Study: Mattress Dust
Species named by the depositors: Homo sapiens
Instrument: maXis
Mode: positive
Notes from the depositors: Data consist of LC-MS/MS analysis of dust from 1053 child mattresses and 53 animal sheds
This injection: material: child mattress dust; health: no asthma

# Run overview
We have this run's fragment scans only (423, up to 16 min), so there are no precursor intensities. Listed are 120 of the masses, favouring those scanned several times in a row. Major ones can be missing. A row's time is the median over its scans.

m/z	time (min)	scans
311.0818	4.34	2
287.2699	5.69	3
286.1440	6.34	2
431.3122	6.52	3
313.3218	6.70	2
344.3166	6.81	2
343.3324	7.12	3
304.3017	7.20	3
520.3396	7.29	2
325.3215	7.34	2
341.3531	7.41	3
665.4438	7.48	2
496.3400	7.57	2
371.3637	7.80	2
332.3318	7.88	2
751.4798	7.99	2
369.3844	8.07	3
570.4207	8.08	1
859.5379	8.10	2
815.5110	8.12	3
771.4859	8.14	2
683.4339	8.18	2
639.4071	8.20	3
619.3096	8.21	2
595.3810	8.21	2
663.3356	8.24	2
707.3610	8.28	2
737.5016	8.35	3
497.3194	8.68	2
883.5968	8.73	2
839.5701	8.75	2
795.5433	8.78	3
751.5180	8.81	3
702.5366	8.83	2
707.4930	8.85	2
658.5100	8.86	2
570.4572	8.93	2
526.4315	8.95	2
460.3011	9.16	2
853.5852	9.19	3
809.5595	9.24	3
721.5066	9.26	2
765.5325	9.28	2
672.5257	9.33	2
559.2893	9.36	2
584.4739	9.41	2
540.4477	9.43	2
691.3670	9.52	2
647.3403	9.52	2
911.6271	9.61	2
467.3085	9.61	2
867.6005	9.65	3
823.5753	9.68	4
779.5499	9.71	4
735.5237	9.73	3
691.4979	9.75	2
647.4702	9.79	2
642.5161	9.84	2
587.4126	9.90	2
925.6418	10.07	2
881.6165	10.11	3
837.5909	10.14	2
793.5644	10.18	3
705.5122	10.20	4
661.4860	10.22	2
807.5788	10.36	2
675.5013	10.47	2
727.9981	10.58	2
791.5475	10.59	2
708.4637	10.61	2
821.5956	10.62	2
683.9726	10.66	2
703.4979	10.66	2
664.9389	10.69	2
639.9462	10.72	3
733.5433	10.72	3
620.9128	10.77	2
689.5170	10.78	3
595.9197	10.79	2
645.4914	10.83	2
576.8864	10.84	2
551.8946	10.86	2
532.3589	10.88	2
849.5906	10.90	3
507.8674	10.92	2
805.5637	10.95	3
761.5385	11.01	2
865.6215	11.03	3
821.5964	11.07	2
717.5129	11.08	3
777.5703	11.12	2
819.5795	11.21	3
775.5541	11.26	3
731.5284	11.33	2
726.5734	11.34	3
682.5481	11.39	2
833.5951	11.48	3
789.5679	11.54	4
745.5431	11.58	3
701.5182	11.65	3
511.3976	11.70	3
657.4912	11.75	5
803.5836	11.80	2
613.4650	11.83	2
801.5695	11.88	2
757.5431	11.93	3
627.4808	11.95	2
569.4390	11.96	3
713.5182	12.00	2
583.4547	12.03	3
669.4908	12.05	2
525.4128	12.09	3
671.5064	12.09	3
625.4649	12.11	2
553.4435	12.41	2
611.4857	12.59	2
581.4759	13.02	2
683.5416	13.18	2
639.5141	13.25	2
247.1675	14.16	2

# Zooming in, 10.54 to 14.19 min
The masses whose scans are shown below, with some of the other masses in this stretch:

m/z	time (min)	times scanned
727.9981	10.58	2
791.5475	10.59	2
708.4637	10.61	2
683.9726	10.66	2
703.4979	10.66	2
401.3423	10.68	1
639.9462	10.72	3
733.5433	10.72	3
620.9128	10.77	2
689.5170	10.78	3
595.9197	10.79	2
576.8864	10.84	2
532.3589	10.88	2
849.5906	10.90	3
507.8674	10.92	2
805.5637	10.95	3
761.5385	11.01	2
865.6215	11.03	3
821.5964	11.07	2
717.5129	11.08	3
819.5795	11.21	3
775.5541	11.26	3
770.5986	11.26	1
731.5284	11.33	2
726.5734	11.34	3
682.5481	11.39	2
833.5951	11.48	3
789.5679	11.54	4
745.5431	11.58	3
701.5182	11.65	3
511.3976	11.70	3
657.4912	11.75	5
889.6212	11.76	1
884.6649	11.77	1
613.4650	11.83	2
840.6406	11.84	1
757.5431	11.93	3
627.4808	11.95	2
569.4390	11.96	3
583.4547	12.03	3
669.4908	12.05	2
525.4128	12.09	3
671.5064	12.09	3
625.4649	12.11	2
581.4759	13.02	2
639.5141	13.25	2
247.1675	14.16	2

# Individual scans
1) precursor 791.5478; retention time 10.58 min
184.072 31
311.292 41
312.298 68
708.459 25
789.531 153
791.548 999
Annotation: The ion is C40H80NaO13+. This ion alone may not settle the call.

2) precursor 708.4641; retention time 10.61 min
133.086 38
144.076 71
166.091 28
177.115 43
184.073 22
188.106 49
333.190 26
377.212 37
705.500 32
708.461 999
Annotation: Candidate ion formulas, none certain: C39H67NO8P+, score 0.09. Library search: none.

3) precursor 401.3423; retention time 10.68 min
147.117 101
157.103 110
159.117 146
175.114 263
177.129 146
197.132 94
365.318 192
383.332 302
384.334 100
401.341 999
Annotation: [M+H]+ of C27H44O2. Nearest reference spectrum 7-Oxocholesterol, CC(C)CCCC(C)C1CCC2C3C(=O)C=C4CC(O)CCC4(C)C3CCC12C; the fit is partial, so an isomer is as likely. (Steroids and steroid derivatives).
Assigned peaks:
  m/z 401.341 precursor
  m/z 383.332 C27H43O+ (loss of H2O)
  m/z 365.318 C27H41+ (loss of 2 H2O)
  m/z 197.132 C15H17+
  m/z 177.129 C12H17O+
  m/z 175.114 C12H15O+
  m/z 159.117 C12H15+
  m/z 157.103 C12H13+
  m/z 147.117 C11H15+

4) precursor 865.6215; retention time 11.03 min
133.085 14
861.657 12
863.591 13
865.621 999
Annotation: The ion is C44H90NaO14+. This ion alone may not settle the call.

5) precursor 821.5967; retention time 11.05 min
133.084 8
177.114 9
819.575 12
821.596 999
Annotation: The ion is C42H86NaO13+. This ion alone may not settle the call. Estimated probability 0.92.
Assigned peaks:
  m/z 821.596 precursor
  m/z 177.114 C8H17O4+

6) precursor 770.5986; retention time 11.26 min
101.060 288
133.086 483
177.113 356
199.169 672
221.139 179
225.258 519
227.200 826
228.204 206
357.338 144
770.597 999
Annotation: No formula scored well. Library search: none.

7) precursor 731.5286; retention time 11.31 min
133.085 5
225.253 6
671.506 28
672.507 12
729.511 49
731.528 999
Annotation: Best ion formula, uncertain: C38H76NaO11+. This ion alone may not settle the call.

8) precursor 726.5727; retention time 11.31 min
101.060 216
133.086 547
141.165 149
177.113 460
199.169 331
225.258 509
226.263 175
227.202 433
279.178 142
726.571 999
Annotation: Likely formula C38H76O11 ([M+NH4]+, ion C38H80NO11+). Estimated probability 0.75.
Possible structures (probability):
  CCCCCCCCCCOCCOCCOCCOCCOCCOCCOCCOCCOCCOC(=O)CCCCCCCCC as [M+NH4]+, p=0.08
  C=COCCOCCOCCOCCOCCOCCOCCOCCOCCOCCOCCCCCCCCCCCCCCCC as [M+NH4]+, p=0.07
  CCCCCCCCCCCCCCCCOCCOCCOCCOCCOCCOCCOCCOCCOCCOCCOCCN as [M+H]+, p=0.07
  CCCCCCCCCCCC(=O)OCCOCCOCCOCCOCCOCCOCCOCCOCCOCCCCCCCC as [M+NH4]+, p=0.04
  other, p=0.74
Assigned peaks:
  m/z 726.571 precursor
  m/z 279.178 C13H27O6+
  m/z 227.202 C14H27O2+
  m/z 225.258 C16H33+
  m/z 199.169 C12H23O2+
  m/z 141.165 C10H21+
  m/z 101.060 C5H9O2+

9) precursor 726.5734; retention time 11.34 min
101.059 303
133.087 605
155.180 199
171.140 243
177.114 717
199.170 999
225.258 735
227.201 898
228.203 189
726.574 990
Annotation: Best ion formula, uncertain: C38H80NO11+. Estimated probability 0.77.
Assigned peaks:
  m/z 726.574 precursor
  m/z 227.201 C14H27O2+
  m/z 225.258 C16H33+
  m/z 199.170 C12H23O2+
  m/z 155.180 C11H23+
  m/z 101.059 C5H9O2+

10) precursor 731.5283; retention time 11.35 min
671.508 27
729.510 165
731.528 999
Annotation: Comes out with scan 8, and together they fit one molecule, C38H76O11, as [M+NH4]+ there and [M+Na]+ here. That would make the ion C38H76NaO11+.

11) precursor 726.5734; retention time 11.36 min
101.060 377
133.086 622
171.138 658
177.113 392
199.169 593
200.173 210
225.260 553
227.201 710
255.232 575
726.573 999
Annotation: Likely formula C38H76O11 ([M+NH4]+, ion C38H80NO11+). Estimated probability 0.74.
Possible structures (probability):
  CCCCCCCCCCOCCOCCOCCOCCOCCOCCOCCOCCOCCOC(=O)CCCCCCCCC as [M+NH4]+, p=0.08
  C=COCCOCCOCCOCCOCCOCCOCCOCCOCCOCCOCCCCCCCCCCCCCCCC as [M+NH4]+, p=0.07
  CCCCCCCCCCCCCCCCOCCOCCOCCOCCOCCOCCOCCOCCOCCOCCOCCN as [M+H]+, p=0.07
  CCCCCCCCCCCC(=O)OCCOCCOCCOCCOCCOCCOCCOCCOCCOCCCCCCCC as [M+NH4]+, p=0.04
  other, p=0.74
Assigned peaks:
  m/z 726.573 precursor
  m/z 255.232 C16H31O2+
  m/z 227.201 C14H27O2+
  m/z 225.260 C16H33+
  m/z 199.169 C12H23O2+
  m/z 171.138 C10H19O2+
  m/z 101.060 C5H9O2+

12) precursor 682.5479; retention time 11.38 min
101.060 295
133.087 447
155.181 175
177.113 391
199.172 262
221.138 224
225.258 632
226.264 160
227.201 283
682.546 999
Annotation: Small ions: 155.181 C11H23+. No formula scored well. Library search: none.

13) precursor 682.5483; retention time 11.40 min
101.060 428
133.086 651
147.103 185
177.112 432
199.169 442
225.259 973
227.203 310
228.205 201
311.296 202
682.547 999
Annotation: No formula scored well. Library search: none.

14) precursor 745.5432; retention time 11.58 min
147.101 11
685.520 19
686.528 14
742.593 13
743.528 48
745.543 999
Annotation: Precursor loses C2H4O2 to 685.520. Candidate ion formulas, none certain: C41H77O11+, score 0.10. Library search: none.

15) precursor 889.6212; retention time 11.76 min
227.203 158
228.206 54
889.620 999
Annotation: Tentatively CCCCCCCCCCCCCCCC(=O)OCCOCCOCCOCCOCCOCCOCCOCCOCCOCCOCCOC(=O)CCCCCCC or a related isomer (C46H90O14, [M+Na]+). This ion alone may not settle the call. Estimated probability 0.52.
Assigned peaks:
  m/z 889.620 precursor
  m/z 227.203 C14H27O2+

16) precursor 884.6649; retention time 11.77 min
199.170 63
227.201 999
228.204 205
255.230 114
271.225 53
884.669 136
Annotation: Comes out with scan 15, and together they fit one molecule, C46H90O14, as [M+Na]+ there and [M+NH4]+ here. So this ion is probably C46H94NO14+.
Assigned peaks:
  m/z 884.669 precursor
  m/z 271.225 C16H31O3+
  m/z 255.230 C16H31O2+
  m/z 227.201 C14H27O2+
  m/z 199.170 C12H23O2+

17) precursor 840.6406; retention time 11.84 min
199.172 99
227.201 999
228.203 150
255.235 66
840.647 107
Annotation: Likely CCCCCCCCCCCC(=O)OCCOCCOCCOCCOCCOCCOCCOCCOCCOCCOC(=O)CCCCCCCCCCC or a close isomer (C44H86O13, [M+NH4]+). Estimated probability 0.79.
Assigned peaks:
  m/z 840.647 precursor
  m/z 227.201 C14H27O2+

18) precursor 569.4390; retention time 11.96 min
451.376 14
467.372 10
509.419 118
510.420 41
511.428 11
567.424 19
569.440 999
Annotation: Precursor loses C2H4O2 to 509.419. Candidate ion formulas, none certain: C31H62NaO7+, score 0.13. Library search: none.

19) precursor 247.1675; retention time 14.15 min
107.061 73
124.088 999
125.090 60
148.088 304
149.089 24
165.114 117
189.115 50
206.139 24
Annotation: Best ion formula, uncertain: C12H19N6+. Estimated probability 0.74.
Assigned peaks:
  m/z 189.115 C10H13N4+ (loss of C2H6N2)
  m/z 165.114 C8H13N4+ (loss of C4H6N2)
  m/z 148.088 C8H10N3+ (loss of C4H9N3)
  m/z 124.088 C6H10N3+ (loss of C6H9N3)
  m/z 107.061 C6H7N2+ (loss of C6H12N4)

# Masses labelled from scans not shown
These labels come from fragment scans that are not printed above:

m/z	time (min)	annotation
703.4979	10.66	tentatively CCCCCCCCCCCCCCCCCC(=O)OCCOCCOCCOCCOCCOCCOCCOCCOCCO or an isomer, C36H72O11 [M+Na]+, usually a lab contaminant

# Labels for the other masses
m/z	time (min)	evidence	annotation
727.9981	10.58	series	probably an ethoxylated polymer, one of a series 44.026 Da apart in neutral mass
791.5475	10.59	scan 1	probably C40H80NaO13+
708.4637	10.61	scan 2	unlabelled
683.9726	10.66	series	probably an ethoxylated polymer, one of a series 44.026 Da apart in neutral mass
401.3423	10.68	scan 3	tentatively 7-Oxocholesterol or an isomer, C27H44O2 [M+H]+
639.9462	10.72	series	probably an ethoxylated polymer, one of a series 44.026 Da apart in neutral mass
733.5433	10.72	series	probably an ethoxylated polymer, one of a series 44.026 Da apart in neutral mass
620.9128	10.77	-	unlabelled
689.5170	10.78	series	probably an ethoxylated polymer, one of a series 44.026 Da apart in neutral mass
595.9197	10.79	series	probably an ethoxylated polymer, one of a series 44.026 Da apart in neutral mass
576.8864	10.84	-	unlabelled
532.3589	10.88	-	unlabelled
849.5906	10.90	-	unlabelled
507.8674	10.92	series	probably an ethoxylated polymer, one of a series 44.026 Da apart in neutral mass
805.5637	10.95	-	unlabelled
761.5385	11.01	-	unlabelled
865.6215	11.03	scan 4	probably C44H90NaO14+, in a PEG-type series, so probably a contaminant
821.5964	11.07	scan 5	probably C42H86NaO13+, in a PEG-type series, so probably a contaminant
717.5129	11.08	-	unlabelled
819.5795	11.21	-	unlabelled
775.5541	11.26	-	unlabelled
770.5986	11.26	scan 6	unlabelled
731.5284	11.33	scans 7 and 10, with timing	probably [M+Na]+ of the molecule that gives 726.5734 (C38H76O11)
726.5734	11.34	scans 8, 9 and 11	probably C38H76O11 [M+NH4]+
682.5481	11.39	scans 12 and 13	unlabelled
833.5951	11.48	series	probably an ethoxylated polymer, one of a series 44.026 Da apart in neutral mass
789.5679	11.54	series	probably an ethoxylated polymer, one of a series 44.026 Da apart in neutral mass
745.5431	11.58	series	probably an ethoxylated polymer, one of a series 44.026 Da apart in neutral mass
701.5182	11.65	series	probably an ethoxylated polymer, one of a series 44.026 Da apart in neutral mass
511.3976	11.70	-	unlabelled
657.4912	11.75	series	probably an ethoxylated polymer, one of a series 44.026 Da apart in neutral mass
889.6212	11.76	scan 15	tentatively CCCCCCCCCCCCCCCC(=O)OCCOCCOCCOCCOCCOCCOCCOCCOCCOCCOCCOC(=O)CCCCCCC or an isomer, C46H90O14 [M+Na]+, usually a lab contaminant
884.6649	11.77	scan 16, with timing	probably [M+NH4]+ of the molecule that gives 889.6212 (C46H90O14), usually a lab contaminant
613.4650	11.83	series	probably an ethoxylated polymer, one of a series 44.026 Da apart in neutral mass
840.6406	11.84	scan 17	likely CCCCCCCCCCCC(=O)OCCOCCOCCOCCOCCOCCOCCOCCOCCOCCOC(=O)CCCCCCCCCCC or an isomer, C44H86O13 [M+NH4]+, usually a lab contaminant
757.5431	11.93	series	probably an ethoxylated polymer, one of a series 44.026 Da apart in neutral mass
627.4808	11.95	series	probably an ethoxylated polymer, one of a series 44.026 Da apart in neutral mass
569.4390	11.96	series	probably an ethoxylated polymer, one of a series 44.026 Da apart in neutral mass
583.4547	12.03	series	probably an ethoxylated polymer, one of a series 44.026 Da apart in neutral mass
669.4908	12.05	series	probably an ethoxylated polymer, one of a series 44.026 Da apart in neutral mass
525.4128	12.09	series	probably an ethoxylated polymer, one of a series 44.026 Da apart in neutral mass
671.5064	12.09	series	probably an ethoxylated polymer, one of a series 44.026 Da apart in neutral mass
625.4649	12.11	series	probably an ethoxylated polymer, one of a series 44.026 Da apart in neutral mass
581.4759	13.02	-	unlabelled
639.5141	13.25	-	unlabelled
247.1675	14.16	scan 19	tentatively C12H19N6+

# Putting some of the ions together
- At 11.34 min, 2 masses probably come from one molecule, C38H76O11: 726.5734 [M+NH4]+ and 731.5284 [M+Na]+.
- At 11.76 min, 2 masses probably come from one molecule, tentatively CCCCCCCCCCCCCCCC(=O)OCCOCCOCCOCCOCCOCCOCCOCCOCCOCCOCCOC(=O)CCCCCCC or an isomer (C46H90O14), usually a lab contaminant: 889.6212 [M+Na]+ and 884.6649 [M+NH4]+.